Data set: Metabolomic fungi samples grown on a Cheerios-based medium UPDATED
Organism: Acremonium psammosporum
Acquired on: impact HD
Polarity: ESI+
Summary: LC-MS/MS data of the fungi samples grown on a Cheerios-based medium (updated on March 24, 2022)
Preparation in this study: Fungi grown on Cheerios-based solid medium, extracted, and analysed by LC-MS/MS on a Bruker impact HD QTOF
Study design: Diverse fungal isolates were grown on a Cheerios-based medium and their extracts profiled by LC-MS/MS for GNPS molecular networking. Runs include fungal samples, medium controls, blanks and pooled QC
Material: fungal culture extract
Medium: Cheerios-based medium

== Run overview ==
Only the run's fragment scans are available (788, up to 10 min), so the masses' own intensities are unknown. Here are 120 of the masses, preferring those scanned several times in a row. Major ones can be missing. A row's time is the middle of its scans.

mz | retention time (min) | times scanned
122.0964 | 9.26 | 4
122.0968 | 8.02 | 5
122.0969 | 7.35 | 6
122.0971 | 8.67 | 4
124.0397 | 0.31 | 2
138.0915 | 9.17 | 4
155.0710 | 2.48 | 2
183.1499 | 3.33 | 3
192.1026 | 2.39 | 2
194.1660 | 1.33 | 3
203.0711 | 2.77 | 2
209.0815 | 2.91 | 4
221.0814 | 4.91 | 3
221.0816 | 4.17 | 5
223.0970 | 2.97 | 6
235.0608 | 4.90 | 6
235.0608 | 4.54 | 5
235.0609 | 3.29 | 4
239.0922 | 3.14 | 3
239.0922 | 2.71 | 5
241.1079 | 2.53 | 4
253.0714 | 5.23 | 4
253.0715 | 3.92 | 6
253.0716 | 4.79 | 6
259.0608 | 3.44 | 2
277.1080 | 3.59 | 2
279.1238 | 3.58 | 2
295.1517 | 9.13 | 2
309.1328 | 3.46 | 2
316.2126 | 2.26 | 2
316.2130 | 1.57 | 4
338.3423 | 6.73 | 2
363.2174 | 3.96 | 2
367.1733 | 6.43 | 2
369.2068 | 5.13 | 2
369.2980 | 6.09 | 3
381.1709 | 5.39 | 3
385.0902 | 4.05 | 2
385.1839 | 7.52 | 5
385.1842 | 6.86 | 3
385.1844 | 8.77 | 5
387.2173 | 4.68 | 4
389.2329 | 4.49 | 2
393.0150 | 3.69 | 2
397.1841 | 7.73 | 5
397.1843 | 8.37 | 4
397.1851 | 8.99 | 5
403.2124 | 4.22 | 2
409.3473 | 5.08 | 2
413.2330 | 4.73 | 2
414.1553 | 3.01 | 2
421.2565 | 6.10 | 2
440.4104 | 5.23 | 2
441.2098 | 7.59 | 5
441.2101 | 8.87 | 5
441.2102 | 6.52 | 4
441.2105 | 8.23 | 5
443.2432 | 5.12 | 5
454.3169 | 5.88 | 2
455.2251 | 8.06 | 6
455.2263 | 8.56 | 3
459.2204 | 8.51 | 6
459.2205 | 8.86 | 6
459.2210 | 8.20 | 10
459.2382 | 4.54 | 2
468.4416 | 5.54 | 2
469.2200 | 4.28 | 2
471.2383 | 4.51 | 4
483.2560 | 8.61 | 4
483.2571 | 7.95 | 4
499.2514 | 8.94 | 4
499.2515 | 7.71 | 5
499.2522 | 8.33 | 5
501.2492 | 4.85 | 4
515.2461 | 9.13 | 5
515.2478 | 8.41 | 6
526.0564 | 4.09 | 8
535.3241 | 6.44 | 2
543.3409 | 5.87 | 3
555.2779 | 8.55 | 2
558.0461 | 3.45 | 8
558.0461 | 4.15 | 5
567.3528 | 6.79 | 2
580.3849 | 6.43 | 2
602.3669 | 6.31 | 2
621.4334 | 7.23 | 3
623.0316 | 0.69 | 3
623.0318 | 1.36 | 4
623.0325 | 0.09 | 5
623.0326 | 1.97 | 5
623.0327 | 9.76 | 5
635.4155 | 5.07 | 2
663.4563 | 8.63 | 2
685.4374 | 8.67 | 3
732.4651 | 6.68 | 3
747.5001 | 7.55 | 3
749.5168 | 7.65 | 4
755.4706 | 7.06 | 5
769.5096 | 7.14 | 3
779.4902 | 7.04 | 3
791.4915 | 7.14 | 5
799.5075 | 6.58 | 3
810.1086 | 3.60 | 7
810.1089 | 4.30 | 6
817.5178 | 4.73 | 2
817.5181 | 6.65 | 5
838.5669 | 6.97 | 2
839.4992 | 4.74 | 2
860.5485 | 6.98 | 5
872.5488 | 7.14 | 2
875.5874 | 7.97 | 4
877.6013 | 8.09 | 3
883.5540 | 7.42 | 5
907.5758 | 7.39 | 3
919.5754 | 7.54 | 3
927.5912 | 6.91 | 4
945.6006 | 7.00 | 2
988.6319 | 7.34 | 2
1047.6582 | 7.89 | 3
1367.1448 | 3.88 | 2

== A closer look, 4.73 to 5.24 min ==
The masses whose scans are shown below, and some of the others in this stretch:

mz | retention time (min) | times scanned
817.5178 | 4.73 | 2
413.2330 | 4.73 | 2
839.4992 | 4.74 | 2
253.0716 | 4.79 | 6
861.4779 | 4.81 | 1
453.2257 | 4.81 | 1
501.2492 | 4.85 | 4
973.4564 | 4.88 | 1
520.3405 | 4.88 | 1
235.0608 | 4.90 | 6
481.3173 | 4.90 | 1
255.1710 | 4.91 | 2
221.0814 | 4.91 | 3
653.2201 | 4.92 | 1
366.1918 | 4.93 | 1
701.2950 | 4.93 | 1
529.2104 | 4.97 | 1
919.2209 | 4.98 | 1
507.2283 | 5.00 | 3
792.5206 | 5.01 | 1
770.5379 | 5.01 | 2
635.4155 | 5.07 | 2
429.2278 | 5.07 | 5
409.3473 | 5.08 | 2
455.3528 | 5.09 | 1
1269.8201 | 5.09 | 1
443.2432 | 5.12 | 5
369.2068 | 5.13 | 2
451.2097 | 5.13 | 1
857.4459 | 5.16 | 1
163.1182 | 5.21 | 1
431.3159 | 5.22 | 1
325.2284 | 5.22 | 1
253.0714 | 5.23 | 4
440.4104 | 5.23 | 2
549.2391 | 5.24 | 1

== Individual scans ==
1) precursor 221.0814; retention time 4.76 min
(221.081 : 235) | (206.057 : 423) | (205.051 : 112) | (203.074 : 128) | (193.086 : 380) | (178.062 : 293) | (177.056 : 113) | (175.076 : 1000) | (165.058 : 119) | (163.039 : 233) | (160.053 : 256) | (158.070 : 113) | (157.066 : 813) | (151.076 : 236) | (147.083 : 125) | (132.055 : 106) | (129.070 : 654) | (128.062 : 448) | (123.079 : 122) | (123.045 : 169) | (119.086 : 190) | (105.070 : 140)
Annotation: Ion formula C12H13O4+; adduct and structure open. (p = 1.00).
Peak assignments:
- 105.070 C8H9+
- 119.086 C9H11+
- 128.062 C10H8+•
- 129.070 C10H9+ loss of C2H4O4
- 151.076 C9H11O2+ loss of C3H2O2
- 157.066 C11H9O+ loss of CH2O2 + H2O
- 160.053 C10H8O2+•
- 163.039 C9H7O3+ loss of C3H6O
- 175.076 C11H11O2+ loss of CH2O2
- 193.086 C11H13O3+ loss of CO
- 205.051 C11H9O4+ loss of CH4
- 221.081 C12H13O4+ (precursor)

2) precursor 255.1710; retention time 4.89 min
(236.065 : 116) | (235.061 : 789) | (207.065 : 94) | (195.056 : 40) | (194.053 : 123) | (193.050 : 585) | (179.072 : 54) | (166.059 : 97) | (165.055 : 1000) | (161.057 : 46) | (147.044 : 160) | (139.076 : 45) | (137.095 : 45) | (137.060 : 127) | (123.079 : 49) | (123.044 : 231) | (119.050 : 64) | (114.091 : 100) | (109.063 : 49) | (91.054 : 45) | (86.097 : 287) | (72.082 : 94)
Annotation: Tentative composition C13H23N2O3+. A better scan would help confirm this. Some main peaks are unassigned, so the spectrum may be mixed.

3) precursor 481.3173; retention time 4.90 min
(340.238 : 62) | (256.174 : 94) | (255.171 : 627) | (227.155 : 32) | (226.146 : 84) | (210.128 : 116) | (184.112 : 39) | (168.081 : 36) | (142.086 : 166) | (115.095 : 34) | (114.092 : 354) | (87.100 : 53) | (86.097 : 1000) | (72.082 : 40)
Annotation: Tentatively Terpeptin, CC(=O)NC(C(=O)N(C)C(C(=O)NC=Cc1c(CC=C(C)C)[nH]c2ccccc12)C(C)C)C(C)C or a related isomer (C28H40N4O3, [M+H]+). (p = 0.61).
Peak assignments:
- 86.097 C5H12N+
- 114.092 C6H12NO+
- 142.086 C7H12NO2+
- 210.128 C15H16N+
- 255.171 C13H23N2O3+

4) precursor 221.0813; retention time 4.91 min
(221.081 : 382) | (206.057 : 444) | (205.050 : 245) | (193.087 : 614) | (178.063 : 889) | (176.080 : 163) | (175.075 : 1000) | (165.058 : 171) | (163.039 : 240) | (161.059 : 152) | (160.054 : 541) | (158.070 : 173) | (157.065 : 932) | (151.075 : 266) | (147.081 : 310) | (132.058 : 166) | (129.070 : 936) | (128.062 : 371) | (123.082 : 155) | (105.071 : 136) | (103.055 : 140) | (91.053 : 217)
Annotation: C12H13O4+; most likely C12H12O4 as [M+H]+. No structure assigned. (p = 0.95).
Peak assignments:
- 103.055 C8H7+
- 105.071 C8H9+
- 123.082 C8H11O+ loss of C4H2O3
- 128.062 C10H8+•
- 129.070 C10H9+ loss of C2H4O4
- 132.058 C9H8O+•
- 147.081 C10H11O+ loss of C2H2O3
- 151.075 C9H11O2+ loss of C3H2O2
- 157.065 C11H9O+ loss of CH2O2 + H2O
- 163.039 C9H7O3+ loss of C3H6O
- 175.075 C11H11O2+ loss of CH2O2
- 178.063 C10H10O3+•
- 193.087 C11H13O3+ loss of CO
- 205.050 C11H9O4+ loss of CH4
- 221.081 C12H13O4+ (precursor)

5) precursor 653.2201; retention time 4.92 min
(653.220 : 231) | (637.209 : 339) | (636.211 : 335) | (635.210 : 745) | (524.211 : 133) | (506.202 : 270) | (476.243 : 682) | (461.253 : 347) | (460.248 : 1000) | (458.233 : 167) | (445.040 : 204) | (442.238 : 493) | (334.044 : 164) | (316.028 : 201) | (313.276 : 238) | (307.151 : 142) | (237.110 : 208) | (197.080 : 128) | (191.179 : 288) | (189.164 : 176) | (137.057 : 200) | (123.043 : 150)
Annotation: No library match. Formula: undetermined. Mass differences fit H2O to 635.210.

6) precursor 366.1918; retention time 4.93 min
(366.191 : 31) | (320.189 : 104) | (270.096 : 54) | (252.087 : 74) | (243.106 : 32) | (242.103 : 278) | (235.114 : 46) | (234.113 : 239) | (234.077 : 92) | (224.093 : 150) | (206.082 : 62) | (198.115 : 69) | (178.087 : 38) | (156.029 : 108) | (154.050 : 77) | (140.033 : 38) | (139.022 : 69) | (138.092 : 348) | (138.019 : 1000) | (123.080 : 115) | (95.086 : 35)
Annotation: C19H28NO6+; most likely C19H27NO6 as [M+H]+. No structure assigned. (p = 0.95).
Possible structures for C19H27NO6 [M+H]+ (probability):
- Harzianic acid, CCCC=CC=CC(O)=C1C(=O)C(CC(O)(C(=O)O)C(C)C)N(C)C1=O (0.45)
- other (0.55)
Peak assignments:
- 123.080 C8H11O+
- 138.019 C6H4NO3+
- 138.092 C8H12NO+
- 154.050 C7H8NO3+
- 156.029 C6H6NO4+
- 206.082 C11H12NO3+
- 224.093 C11H14NO4+
- 234.077 C12H12NO4+
- 234.113 C13H16NO3+
- 242.103 C11H16NO5+
- 252.087 C12H14NO5+
- 366.191 C19H28NO6+ (precursor)

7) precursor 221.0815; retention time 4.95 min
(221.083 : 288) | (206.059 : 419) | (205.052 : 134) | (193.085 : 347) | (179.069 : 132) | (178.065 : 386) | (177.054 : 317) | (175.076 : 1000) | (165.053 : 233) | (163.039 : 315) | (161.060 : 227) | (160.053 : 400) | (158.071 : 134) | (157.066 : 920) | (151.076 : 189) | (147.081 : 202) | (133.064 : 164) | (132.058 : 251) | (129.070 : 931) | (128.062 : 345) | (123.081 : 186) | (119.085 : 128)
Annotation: C12H13O4+; most likely C12H12O4 as [M+H]+. No structure assigned. (p = 0.95).
Peak assignments:
- 119.085 C9H11+
- 123.081 C8H11O+ loss of C4H2O3
- 128.062 C10H8+•
- 129.070 C10H9+ loss of C2H4O4
- 132.058 C9H8O+•
- 147.081 C10H11O+ loss of C2H2O3
- 151.076 C9H11O2+ loss of C3H2O2
- 157.066 C11H9O+ loss of CH2O2 + H2O
- 160.053 C10H8O2+•
- 161.060 C10H9O2+ loss of C2H4O2
- 163.039 C9H7O3+ loss of C3H6O
- 175.076 C11H11O2+ loss of CH2O2
- 177.054 C10H9O3+ loss of C2H4O
- 221.083 C12H13O4+ (precursor)

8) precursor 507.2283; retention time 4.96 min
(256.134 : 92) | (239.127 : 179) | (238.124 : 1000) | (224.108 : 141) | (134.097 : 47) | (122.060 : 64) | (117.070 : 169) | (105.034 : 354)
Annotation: Level 2: Asperphenamate | C32H30N2O4 | [M+H]+ | O=C(NC(COC(=O)C(Cc1ccccc1)NC(=O)c1ccccc1)Cc1ccccc1)c1ccccc1.
Peak assignments:
- 105.034 C7H5O+ benzoyl
- 117.070 C9H9+
- 122.060 C7H8NO+ (*NC(=O)c1ccccc1)
- 134.097 C9H12N+
- 224.108 C15H14NO+ (*C(Cc1ccccc1)NC(=O)c1ccccc1)
- 238.124 C16H16NO+ (*CC(Cc1ccccc1)NC(=O)c1ccccc1)
- 256.134 C16H18NO2+

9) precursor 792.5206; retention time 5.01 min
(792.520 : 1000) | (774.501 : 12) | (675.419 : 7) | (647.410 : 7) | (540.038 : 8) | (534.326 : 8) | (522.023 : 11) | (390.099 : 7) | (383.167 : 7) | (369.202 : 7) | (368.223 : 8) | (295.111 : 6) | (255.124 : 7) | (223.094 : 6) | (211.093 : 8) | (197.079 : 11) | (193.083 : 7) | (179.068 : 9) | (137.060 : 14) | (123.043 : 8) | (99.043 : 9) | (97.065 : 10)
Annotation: Tentatively CCCCCCCC(=O)NCC(=O)NC(C)C(=O)NC(CC(C)C)C(=O)NC(C)(C)C(=O)NC(CO)C(=O)NC(C(=O)NC(CO)CC(C)C)C(C)CC or a related isomer (C38H71N7O9, [M+Na]+). Another ion of the same compound would help confirm this. (p = 0.51).
Peak assignments:
- 97.065 C6H9O+
- 137.060 C8H9O2+
- 211.093 C6H15N2O6+
- 368.223 C23H30NO3+
- 383.167 C13H24N6NaO6+
- 647.410 C31H56N6NaO7+
- 792.520 C38H71N7NaO9+ (precursor)

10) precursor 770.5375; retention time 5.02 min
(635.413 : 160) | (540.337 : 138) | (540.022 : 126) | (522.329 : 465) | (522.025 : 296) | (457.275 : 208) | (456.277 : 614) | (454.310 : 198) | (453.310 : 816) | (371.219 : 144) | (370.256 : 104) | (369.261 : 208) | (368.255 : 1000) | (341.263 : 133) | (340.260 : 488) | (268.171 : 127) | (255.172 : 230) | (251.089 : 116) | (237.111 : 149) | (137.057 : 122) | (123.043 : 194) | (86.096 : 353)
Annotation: Elutes with scan 9, and the two masses fit one molecule, C38H71N7O9, as [M+Na]+ there and [M+H]+ here. Tentatively CCCCCCCC(=O)NCC(=O)NC(C)C(=O)NC(CC(C)C)C(=O)NC(C)(C)C(=O)NC(CO)C(=O)NC(C(=O)NC(CO)CC(C)C)C(C)CC or a related isomer (C38H71N7O9, [M+H]+). A better scan would help confirm this. (p = 0.51).
Possible structures for C38H71N7O9 [M+H]+ (probability):
- CCCCCCCC(=O)NCC(=O)NC(C)C(=O)NC(CC(C)C)C(=O)NC(C)(C)C(=O)NC(CO)C(=O)NC(C(=O)NC(CO)CC(C)C)C(C)CC (0.19)
- other (0.81)
Peak assignments:
- 86.096 C5H12N+
- 237.111 C9H13N6O2+
- 251.089 C9H11N6O3+
- 268.171 C18H22NO+
- 340.260 C18H34N3O3+
- 368.255 C19H34N3O4+
- 522.329 C26H44N5O6+
- 540.337 C21H46N7O9+

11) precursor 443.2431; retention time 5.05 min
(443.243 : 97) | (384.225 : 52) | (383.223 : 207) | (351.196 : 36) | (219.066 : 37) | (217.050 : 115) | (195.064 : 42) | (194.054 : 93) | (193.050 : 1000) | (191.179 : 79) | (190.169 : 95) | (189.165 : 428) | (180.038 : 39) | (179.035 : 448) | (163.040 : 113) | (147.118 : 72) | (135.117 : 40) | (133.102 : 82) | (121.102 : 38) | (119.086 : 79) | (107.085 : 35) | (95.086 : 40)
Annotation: Ion formula C26H35O6+; adduct and structure open. (p = 0.99).
Peak assignments:
- 95.086 C7H11+
- 119.086 C9H11+
- 133.102 C10H13+
- 135.117 C10H15+
- 147.118 C11H15+
- 163.040 C9H7O3+
- 179.035 C9H7O4+
- 189.165 C14H21+
- 191.179 C14H23+
- 193.050 C10H9O4+
- 217.050 C12H9O4+
- 383.223 C24H31O4+ loss of C2H4O2
- 443.243 C26H35O6+ (precursor)

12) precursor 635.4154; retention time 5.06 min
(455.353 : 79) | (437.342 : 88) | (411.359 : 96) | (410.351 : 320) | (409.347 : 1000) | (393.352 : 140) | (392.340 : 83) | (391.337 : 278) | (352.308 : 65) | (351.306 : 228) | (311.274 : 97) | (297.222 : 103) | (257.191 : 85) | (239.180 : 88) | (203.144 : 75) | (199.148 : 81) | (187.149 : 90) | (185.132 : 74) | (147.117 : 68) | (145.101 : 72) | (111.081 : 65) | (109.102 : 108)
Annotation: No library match. Formula: undetermined. Low-mass fragments fit 147.117 C11H15+, 145.101 C11H13+, 111.081 C7H11O+, 109.102 C8H13+.

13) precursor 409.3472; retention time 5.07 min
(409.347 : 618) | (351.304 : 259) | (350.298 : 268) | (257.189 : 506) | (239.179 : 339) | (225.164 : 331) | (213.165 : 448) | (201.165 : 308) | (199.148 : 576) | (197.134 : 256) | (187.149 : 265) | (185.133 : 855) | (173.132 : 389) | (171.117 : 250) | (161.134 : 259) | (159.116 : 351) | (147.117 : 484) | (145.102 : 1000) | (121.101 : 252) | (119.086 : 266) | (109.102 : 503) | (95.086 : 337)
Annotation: Ion formula C29H45O+; adduct and structure open. (p = 0.99).
Peak assignments:
- 95.086 C7H11+
- 109.102 C8H13+
- 119.086 C9H11+
- 121.101 C9H13+
- 145.102 C11H13+
- 147.117 C11H15+
- 161.134 C12H17+
- 171.117 C13H15+
- 173.132 C13H17+
- 185.133 C14H17+
- 187.149 C14H19+
- 197.134 C15H17+
- 199.148 C15H19+
- 201.165 C15H21+
- 225.164 C17H21+
- 239.179 C18H23+
- 350.298 C26H38+•
- 409.347 C29H45O+ (precursor)

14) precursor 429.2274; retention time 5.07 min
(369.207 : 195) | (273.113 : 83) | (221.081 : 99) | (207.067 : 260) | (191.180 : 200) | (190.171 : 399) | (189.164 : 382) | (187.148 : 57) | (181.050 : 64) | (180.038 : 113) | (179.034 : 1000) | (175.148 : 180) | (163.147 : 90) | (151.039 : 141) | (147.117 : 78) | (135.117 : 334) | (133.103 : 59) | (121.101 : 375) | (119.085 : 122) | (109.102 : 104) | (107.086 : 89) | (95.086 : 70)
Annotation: Tentatively CC(=O)OC1CCC2(C)C(CCC(C)C23Cc2c(O)cc4c(c2O3)COC4=O)C1(C)C or a related isomer (C25H32O6, [M+H]+). (p = 0.67).
Peak assignments:
- 95.086 C7H11+
- 107.086 C8H11+
- 109.102 C8H13+
- 119.085 C9H11+
- 121.101 C9H13+
- 135.117 C10H15+
- 147.117 C11H15+
- 151.039 C8H7O3+
- 175.148 C13H19+
- 179.034 C9H7O4+
- 181.050 C9H9O4+
- 187.148 C14H19+
- 189.164 C14H21+
- 191.180 C14H23+
- 207.067 C11H11O4+
- 221.081 C12H13O4+
- 273.113 C16H17O4+
- 369.207 C23H29O4+ loss of C2H4O2

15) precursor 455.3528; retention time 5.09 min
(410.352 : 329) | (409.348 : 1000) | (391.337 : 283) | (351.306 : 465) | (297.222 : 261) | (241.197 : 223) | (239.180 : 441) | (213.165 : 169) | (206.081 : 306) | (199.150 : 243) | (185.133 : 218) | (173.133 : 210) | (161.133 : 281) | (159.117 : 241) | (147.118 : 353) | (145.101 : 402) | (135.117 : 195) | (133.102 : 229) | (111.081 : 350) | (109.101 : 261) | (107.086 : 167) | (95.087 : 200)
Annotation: Level 3: related to the [M+H]+ ion of Dehydroeburicoic acid, C=C(CCC(C(=O)O)C1CCC2(C)C3=CCC4C(C)(CCC(O)C4(C)C)C3=CCC12C)C(C)C, with -CH2 (-14.0157 Da). Ion C30H47O3+, neutral C30H46O3. The link is tentative.
Peak assignments:
- 95.087 C7H11+
- 107.086 C8H11+
- 109.101 C8H13+
- 133.102 C10H13+
- 135.117 C10H15+
- 145.101 C11H13+
- 147.118 C11H15+
- 159.117 C12H15+
- 161.133 C12H17+
- 173.133 C13H17+
- 185.133 C14H17+
- 213.165 C16H21+
- 239.180 C18H23+
- 297.222 C21H29O+
- 391.337 C29H43+ loss of CH2O2 + H2O
- 409.348 C29H45O+ loss of CH2O2

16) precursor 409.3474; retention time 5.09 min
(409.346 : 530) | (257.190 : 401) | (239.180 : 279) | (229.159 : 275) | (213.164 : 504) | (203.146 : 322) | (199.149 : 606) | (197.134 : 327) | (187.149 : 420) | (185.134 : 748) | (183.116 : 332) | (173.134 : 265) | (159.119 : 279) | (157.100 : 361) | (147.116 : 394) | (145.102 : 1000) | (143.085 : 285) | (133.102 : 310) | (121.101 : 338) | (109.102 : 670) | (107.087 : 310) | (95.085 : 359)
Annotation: Ion formula C29H45O+; adduct and structure open. (p = 0.99).
Peak assignments:
- 95.085 C7H11+
- 107.087 C8H11+
- 109.102 C8H13+
- 133.102 C10H13+
- 145.102 C11H13+
- 147.116 C11H15+
- 173.134 C13H17+
- 187.149 C14H19+
- 199.149 C15H19+
- 213.164 C16H21+
- 229.159 C16H21O+
- 239.180 C18H23+
- 257.190 C18H25O+
- 409.346 C29H45O+ (precursor)

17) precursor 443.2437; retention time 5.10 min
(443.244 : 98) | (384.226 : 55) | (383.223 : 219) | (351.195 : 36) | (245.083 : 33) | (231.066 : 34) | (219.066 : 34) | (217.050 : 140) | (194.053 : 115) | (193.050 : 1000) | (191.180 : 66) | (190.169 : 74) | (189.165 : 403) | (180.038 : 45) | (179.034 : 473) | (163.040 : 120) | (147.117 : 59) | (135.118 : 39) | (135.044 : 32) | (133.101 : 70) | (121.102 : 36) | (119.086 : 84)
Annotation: Ion formula C26H35O6+; adduct and structure open. (p = 0.99).
Peak assignments:
- 119.086 C9H11+
- 133.101 C10H13+
- 147.117 C11H15+
- 163.040 C9H7O3+
- 179.034 C9H7O4+
- 189.165 C14H21+
- 191.180 C14H23+
- 193.050 C10H9O4+
- 217.050 C12H9O4+
- 383.223 C24H31O4+ loss of C2H4O2
- 443.244 C26H35O6+ (precursor)

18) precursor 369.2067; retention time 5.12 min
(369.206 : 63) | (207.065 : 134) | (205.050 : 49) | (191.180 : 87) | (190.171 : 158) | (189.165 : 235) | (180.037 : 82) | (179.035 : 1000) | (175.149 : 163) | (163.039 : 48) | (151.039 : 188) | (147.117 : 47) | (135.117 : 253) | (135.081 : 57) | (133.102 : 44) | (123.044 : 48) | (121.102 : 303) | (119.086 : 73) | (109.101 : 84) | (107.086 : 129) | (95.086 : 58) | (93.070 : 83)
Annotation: Ion formula C23H29O4+; adduct and structure open. (p = 1.00).
Peak assignments:
- 93.070 C7H9+
- 95.086 C7H11+
- 107.086 C8H11+
- 109.101 C8H13+
- 119.086 C9H11+
- 121.102 C9H13+
- 133.102 C10H13+
- 135.081 C9H11O+
- 135.117 C10H15+
- 147.117 C11H15+
- 151.039 C8H7O3+
- 163.039 C9H7O3+
- 175.149 C13H19+
- 179.035 C9H7O4+
- 189.165 C14H21+
- 191.180 C14H23+
- 205.050 C11H9O4+
- 207.065 C11H11O4+
- 369.206 C23H29O4+ (precursor)

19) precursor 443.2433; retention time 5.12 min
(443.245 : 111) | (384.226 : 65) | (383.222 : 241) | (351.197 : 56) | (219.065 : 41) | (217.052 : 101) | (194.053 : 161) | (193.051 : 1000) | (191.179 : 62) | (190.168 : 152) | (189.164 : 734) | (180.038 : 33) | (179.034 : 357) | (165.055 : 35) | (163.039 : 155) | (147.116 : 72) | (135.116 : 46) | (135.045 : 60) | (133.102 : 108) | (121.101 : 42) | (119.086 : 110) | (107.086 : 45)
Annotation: Ion formula C26H35O6+; adduct and structure open. (p = 0.99).
Peak assignments:
- 107.086 C8H11+
- 119.086 C9H11+
- 121.101 C9H13+
- 133.102 C10H13+
- 135.045 C8H7O2+
- 163.039 C9H7O3+
- 179.034 C9H7O4+
- 189.164 C14H21+
- 193.051 C10H9O4+
- 219.065 C12H11O4+
- 351.197 C23H27O3+ loss of C3H8O3
- 383.222 C24H31O4+ loss of C2H4O2
- 443.245 C26H35O6+ (precursor)

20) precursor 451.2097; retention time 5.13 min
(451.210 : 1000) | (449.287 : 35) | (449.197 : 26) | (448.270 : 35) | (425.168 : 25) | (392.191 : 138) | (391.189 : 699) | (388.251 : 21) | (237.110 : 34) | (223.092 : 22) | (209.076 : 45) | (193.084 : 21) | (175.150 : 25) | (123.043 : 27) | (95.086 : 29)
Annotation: Elutes with scan 14, and together they fit one molecule, C25H32O6, as [M+H]+ there and [M+Na]+ here. The ion is then C25H32NaO6+.
Peak assignments:
- 95.086 C7H11+
- 237.110 C11H18NaO4+
- 391.189 C23H28NaO4+ loss of C2H4O2
- 451.210 C25H32NaO6+ (precursor)

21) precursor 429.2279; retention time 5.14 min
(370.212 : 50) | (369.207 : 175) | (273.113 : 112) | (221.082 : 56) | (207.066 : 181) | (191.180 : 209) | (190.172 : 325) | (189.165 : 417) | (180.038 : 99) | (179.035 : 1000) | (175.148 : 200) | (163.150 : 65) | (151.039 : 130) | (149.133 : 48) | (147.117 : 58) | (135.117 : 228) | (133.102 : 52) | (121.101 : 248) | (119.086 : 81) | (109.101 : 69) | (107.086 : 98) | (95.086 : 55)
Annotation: [M+H]+ of C25H32O6; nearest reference CC(=O)OC1CCC2(C)C(CCC(C)C23Cc2c(O)cc4c(c2O3)COC4=O)C1(C)C, or a close isomer.
Peak assignments:
- 95.086 C7H11+
- 107.086 C8H11+
- 109.101 C8H13+
- 119.086 C9H11+
- 121.101 C9H13+
- 133.102 C10H13+
- 135.117 C10H15+
- 147.117 C11H15+
- 149.133 C11H17+
- 151.039 C8H7O3+
- 163.150 C12H19+
- 175.148 C13H19+
- 179.035 C9H7O4+
- 189.165 C14H21+
- 190.172 C14H22+•
- 191.180 C14H23+
- 207.066 C11H11O4+
- 221.082 C12H13O4+
- 273.113 C16H17O4+
- 369.207 C23H29O4+ loss of C2H4O2

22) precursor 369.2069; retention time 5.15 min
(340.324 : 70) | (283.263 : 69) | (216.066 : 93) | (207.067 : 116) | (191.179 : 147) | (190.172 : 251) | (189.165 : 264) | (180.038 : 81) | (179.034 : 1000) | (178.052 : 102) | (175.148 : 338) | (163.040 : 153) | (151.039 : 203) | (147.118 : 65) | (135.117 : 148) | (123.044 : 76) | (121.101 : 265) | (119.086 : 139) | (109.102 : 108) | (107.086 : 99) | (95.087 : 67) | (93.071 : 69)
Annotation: [M+H-H2O]+ of C23H30O5; probably Stachybotrane A, CC1CCC2C(C)(C)C(O)CCC2(C)C12Cc1c(O)cc3c(c1O2)COC3=O or a near isomer. (p = 0.74).
Possible structures for C23H30O5 [M+H-H2O]+ (probability):
- Stachybotrane A, CC1CCC2C(C)(C)C(O)CCC2(C)C12Cc1c(O)cc3c(c1O2)COC3=O (0.36)
- Stachartin B, CC1CCC2C(C)(C)C(O)CCC2(C)C12Cc1c(O)cc3c(c1O2)C(=O)OC3 (0.07)
- Stachybotrydial, CC1CCC2C(C)(C)C(O)CCC2(C)C12Cc1c(O)cc(C=O)c(C=O)c1O2 (0.06)
- other (0.51)
Peak assignments:
- 93.071 C7H9+
- 107.086 C8H11+
- 109.102 C8H13+
- 119.086 C9H11+
- 121.101 C9H13+
- 135.117 C10H15+
- 147.118 C11H15+
- 151.039 C8H7O3+
- 163.040 C9H7O3+
- 175.148 C13H19+
- 179.034 C9H7O4+
- 189.165 C14H21+
- 190.172 C14H22+•
- 207.067 C11H11O4+

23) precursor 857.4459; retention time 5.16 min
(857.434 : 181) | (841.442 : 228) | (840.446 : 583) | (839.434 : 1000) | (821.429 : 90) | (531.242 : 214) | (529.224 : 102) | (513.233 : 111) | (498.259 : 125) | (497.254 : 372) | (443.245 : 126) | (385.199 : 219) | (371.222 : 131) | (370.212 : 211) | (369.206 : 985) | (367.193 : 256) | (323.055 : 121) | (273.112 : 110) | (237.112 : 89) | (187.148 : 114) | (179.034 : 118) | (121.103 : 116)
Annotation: Tentative composition C50H65O12+.

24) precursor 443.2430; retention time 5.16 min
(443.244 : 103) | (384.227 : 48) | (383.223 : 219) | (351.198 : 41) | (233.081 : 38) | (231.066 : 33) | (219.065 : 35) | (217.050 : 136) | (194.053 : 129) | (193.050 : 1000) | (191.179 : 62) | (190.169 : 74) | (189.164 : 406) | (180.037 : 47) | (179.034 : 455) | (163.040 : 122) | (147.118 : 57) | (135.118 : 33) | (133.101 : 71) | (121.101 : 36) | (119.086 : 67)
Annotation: Ion formula C26H35O6+; adduct and structure open. (p = 0.99).
Peak assignments:
- 119.086 C9H11+
- 133.101 C10H13+
- 147.118 C11H15+
- 163.040 C9H7O3+
- 179.034 C9H7O4+
- 189.164 C14H21+
- 193.050 C10H9O4+
- 217.050 C12H9O4+
- 351.198 C23H27O3+ loss of C3H8O3
- 383.223 C24H31O4+ loss of C2H4O2
- 443.244 C26H35O6+ (precursor)

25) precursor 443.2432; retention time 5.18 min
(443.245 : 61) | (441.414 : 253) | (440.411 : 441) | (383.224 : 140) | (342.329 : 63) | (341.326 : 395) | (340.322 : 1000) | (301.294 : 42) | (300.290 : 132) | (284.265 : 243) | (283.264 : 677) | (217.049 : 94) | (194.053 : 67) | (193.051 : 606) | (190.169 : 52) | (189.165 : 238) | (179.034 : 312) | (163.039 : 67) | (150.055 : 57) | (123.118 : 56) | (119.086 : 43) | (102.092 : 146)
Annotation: Ion formula C26H35O6+; adduct and structure open. A better scan would help confirm this. Some main peaks are unassigned, so the spectrum may be mixed.

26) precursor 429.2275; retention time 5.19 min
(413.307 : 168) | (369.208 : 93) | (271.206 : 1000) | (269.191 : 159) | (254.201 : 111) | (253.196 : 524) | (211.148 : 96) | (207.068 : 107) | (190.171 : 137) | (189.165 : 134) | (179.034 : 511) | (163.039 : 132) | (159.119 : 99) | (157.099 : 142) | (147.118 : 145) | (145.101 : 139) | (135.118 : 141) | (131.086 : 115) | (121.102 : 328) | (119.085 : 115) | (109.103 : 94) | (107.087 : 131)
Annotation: Ion formula C25H33O6+; adduct and structure open. A better scan would help confirm this. (p = 0.93).
Possible structures for C25H32O6 [M+H]+ (probability):
- CC(=O)OC1CCC2(C)C(CCC(C)C23Cc2c(O)cc(C=O)c(C=O)c2O3)C1(C)C (0.06)
- Kampanol A, CC(=O)OC1CCC2(C)C3Cc4c(O)cc5c(c4OC3(C)CCC2C1(C)C)COC5=O (0.03)
- CC(=O)Oc1cc2c(c3c1CC1(O3)C(C)CCC3C(C)(C)C(O)CCC31C)COC2=O (0.03)
- other (0.88)
Peak assignments:
- 119.085 C9H11+
- 121.102 C9H13+
- 131.086 C10H11+
- 135.118 C10H15+
- 145.101 C11H13+
- 147.118 C11H15+
- 163.039 C9H7O3+
- 179.034 C9H7O4+
- 189.165 C14H21+
- 211.148 C16H19+
- 253.196 C19H25+
- 269.191 C19H25O+
- 271.206 C19H27O+
- 369.208 C23H29O4+ loss of C2H4O2

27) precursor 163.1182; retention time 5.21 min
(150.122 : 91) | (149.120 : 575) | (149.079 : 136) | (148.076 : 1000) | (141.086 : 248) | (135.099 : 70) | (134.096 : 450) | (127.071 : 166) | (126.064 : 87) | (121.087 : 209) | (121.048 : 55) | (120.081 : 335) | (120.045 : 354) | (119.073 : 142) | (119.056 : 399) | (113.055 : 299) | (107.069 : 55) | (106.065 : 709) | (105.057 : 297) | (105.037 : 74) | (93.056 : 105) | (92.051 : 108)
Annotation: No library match. Formula: undetermined.

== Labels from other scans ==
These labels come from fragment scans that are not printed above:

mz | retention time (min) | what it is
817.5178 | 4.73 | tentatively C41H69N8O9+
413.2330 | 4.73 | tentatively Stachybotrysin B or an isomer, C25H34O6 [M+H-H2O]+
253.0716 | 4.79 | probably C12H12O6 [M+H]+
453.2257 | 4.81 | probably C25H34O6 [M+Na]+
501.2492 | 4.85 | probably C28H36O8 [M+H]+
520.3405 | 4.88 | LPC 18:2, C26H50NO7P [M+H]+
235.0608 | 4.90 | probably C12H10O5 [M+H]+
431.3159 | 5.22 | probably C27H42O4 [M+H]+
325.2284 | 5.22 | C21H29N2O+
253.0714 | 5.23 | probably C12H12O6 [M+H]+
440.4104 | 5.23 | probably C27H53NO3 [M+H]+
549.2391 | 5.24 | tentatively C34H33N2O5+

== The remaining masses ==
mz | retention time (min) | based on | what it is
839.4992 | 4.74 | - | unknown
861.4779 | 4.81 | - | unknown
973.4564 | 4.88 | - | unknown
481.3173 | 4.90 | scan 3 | tentatively Terpeptin or an isomer, C28H40N4O3 [M+H]+
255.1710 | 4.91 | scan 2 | tentatively C13H23N2O3+ (the spectrum may be mixed)
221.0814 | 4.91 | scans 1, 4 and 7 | probably C12H12O4 [M+H]+
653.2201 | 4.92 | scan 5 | unknown
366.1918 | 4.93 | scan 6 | probably C19H27NO6 [M+H]+
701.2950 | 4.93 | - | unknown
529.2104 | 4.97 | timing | probably [M+Na]+ of the molecule that gives 507.2283 (putatively Asperphenamate)
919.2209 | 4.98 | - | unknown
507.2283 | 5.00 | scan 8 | putatively Asperphenamate, C32H30N2O4 [M+H]+
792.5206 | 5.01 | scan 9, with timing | probably [M+Na]+ of the molecule that gives 770.5379 (C38H71N7O9)
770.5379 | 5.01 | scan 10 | tentatively CCCCCCCC(=O)NCC(=O)NC(C)C(=O)NC(CC(C)C)C(=O)NC(C)(C)C(=O)NC(CO)C(=O)NC(C(=O)NC(CO)CC(C)C)C(C)CC or an isomer, C38H71N7O9 [M+H]+
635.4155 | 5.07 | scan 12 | unknown
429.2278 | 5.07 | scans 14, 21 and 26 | tentatively CC(=O)OC1CCC2(C)C(CCC(C)C23Cc2c(O)cc4c(c2O3)COC4=O)C1(C)C or an isomer, C25H32O6 [M+H]+
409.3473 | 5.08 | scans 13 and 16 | C29H45O+
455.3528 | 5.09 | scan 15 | probably C30H46O3 [M+H]+
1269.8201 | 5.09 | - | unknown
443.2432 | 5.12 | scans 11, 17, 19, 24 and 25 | C26H35O6+
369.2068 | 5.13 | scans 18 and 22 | likely Stachybotrane A or an isomer, C23H30O5 [M+H-H2O]+
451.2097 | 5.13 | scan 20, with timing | probably [M+Na]+ of the molecule that gives 429.2278 (C25H32O6)
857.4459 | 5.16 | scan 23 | tentatively C50H65O12+
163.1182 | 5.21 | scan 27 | unknown

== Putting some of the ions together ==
- At 5.00 min, 2 masses probably come from one molecule, putatively Asperphenamate (C32H30N2O4): 507.2283 [M+H]+ and 529.2104 [M+Na]+.
- At 5.01 min, 2 masses probably come from one molecule, tentatively CCCCCCCC(=O)NCC(=O)NC(C)C(=O)NC(CC(C)C)C(=O)NC(C)(C)C(=O)NC(CO)C(=O)NC(C(=O)NC(CO)CC(C)C)C(C)CC or an isomer (C38H71N7O9): 770.5379 [M+H]+ and 792.5206 [M+Na]+.
- At 5.07 min, 2 masses probably come from one molecule, tentatively CC(=O)OC1CCC2(C)C(CCC(C)C23Cc2c(O)cc4c(c2O3)COC4=O)C1(C)C or an isomer (C25H32O6): 429.2278 [M+H]+ and 451.2097 [M+Na]+.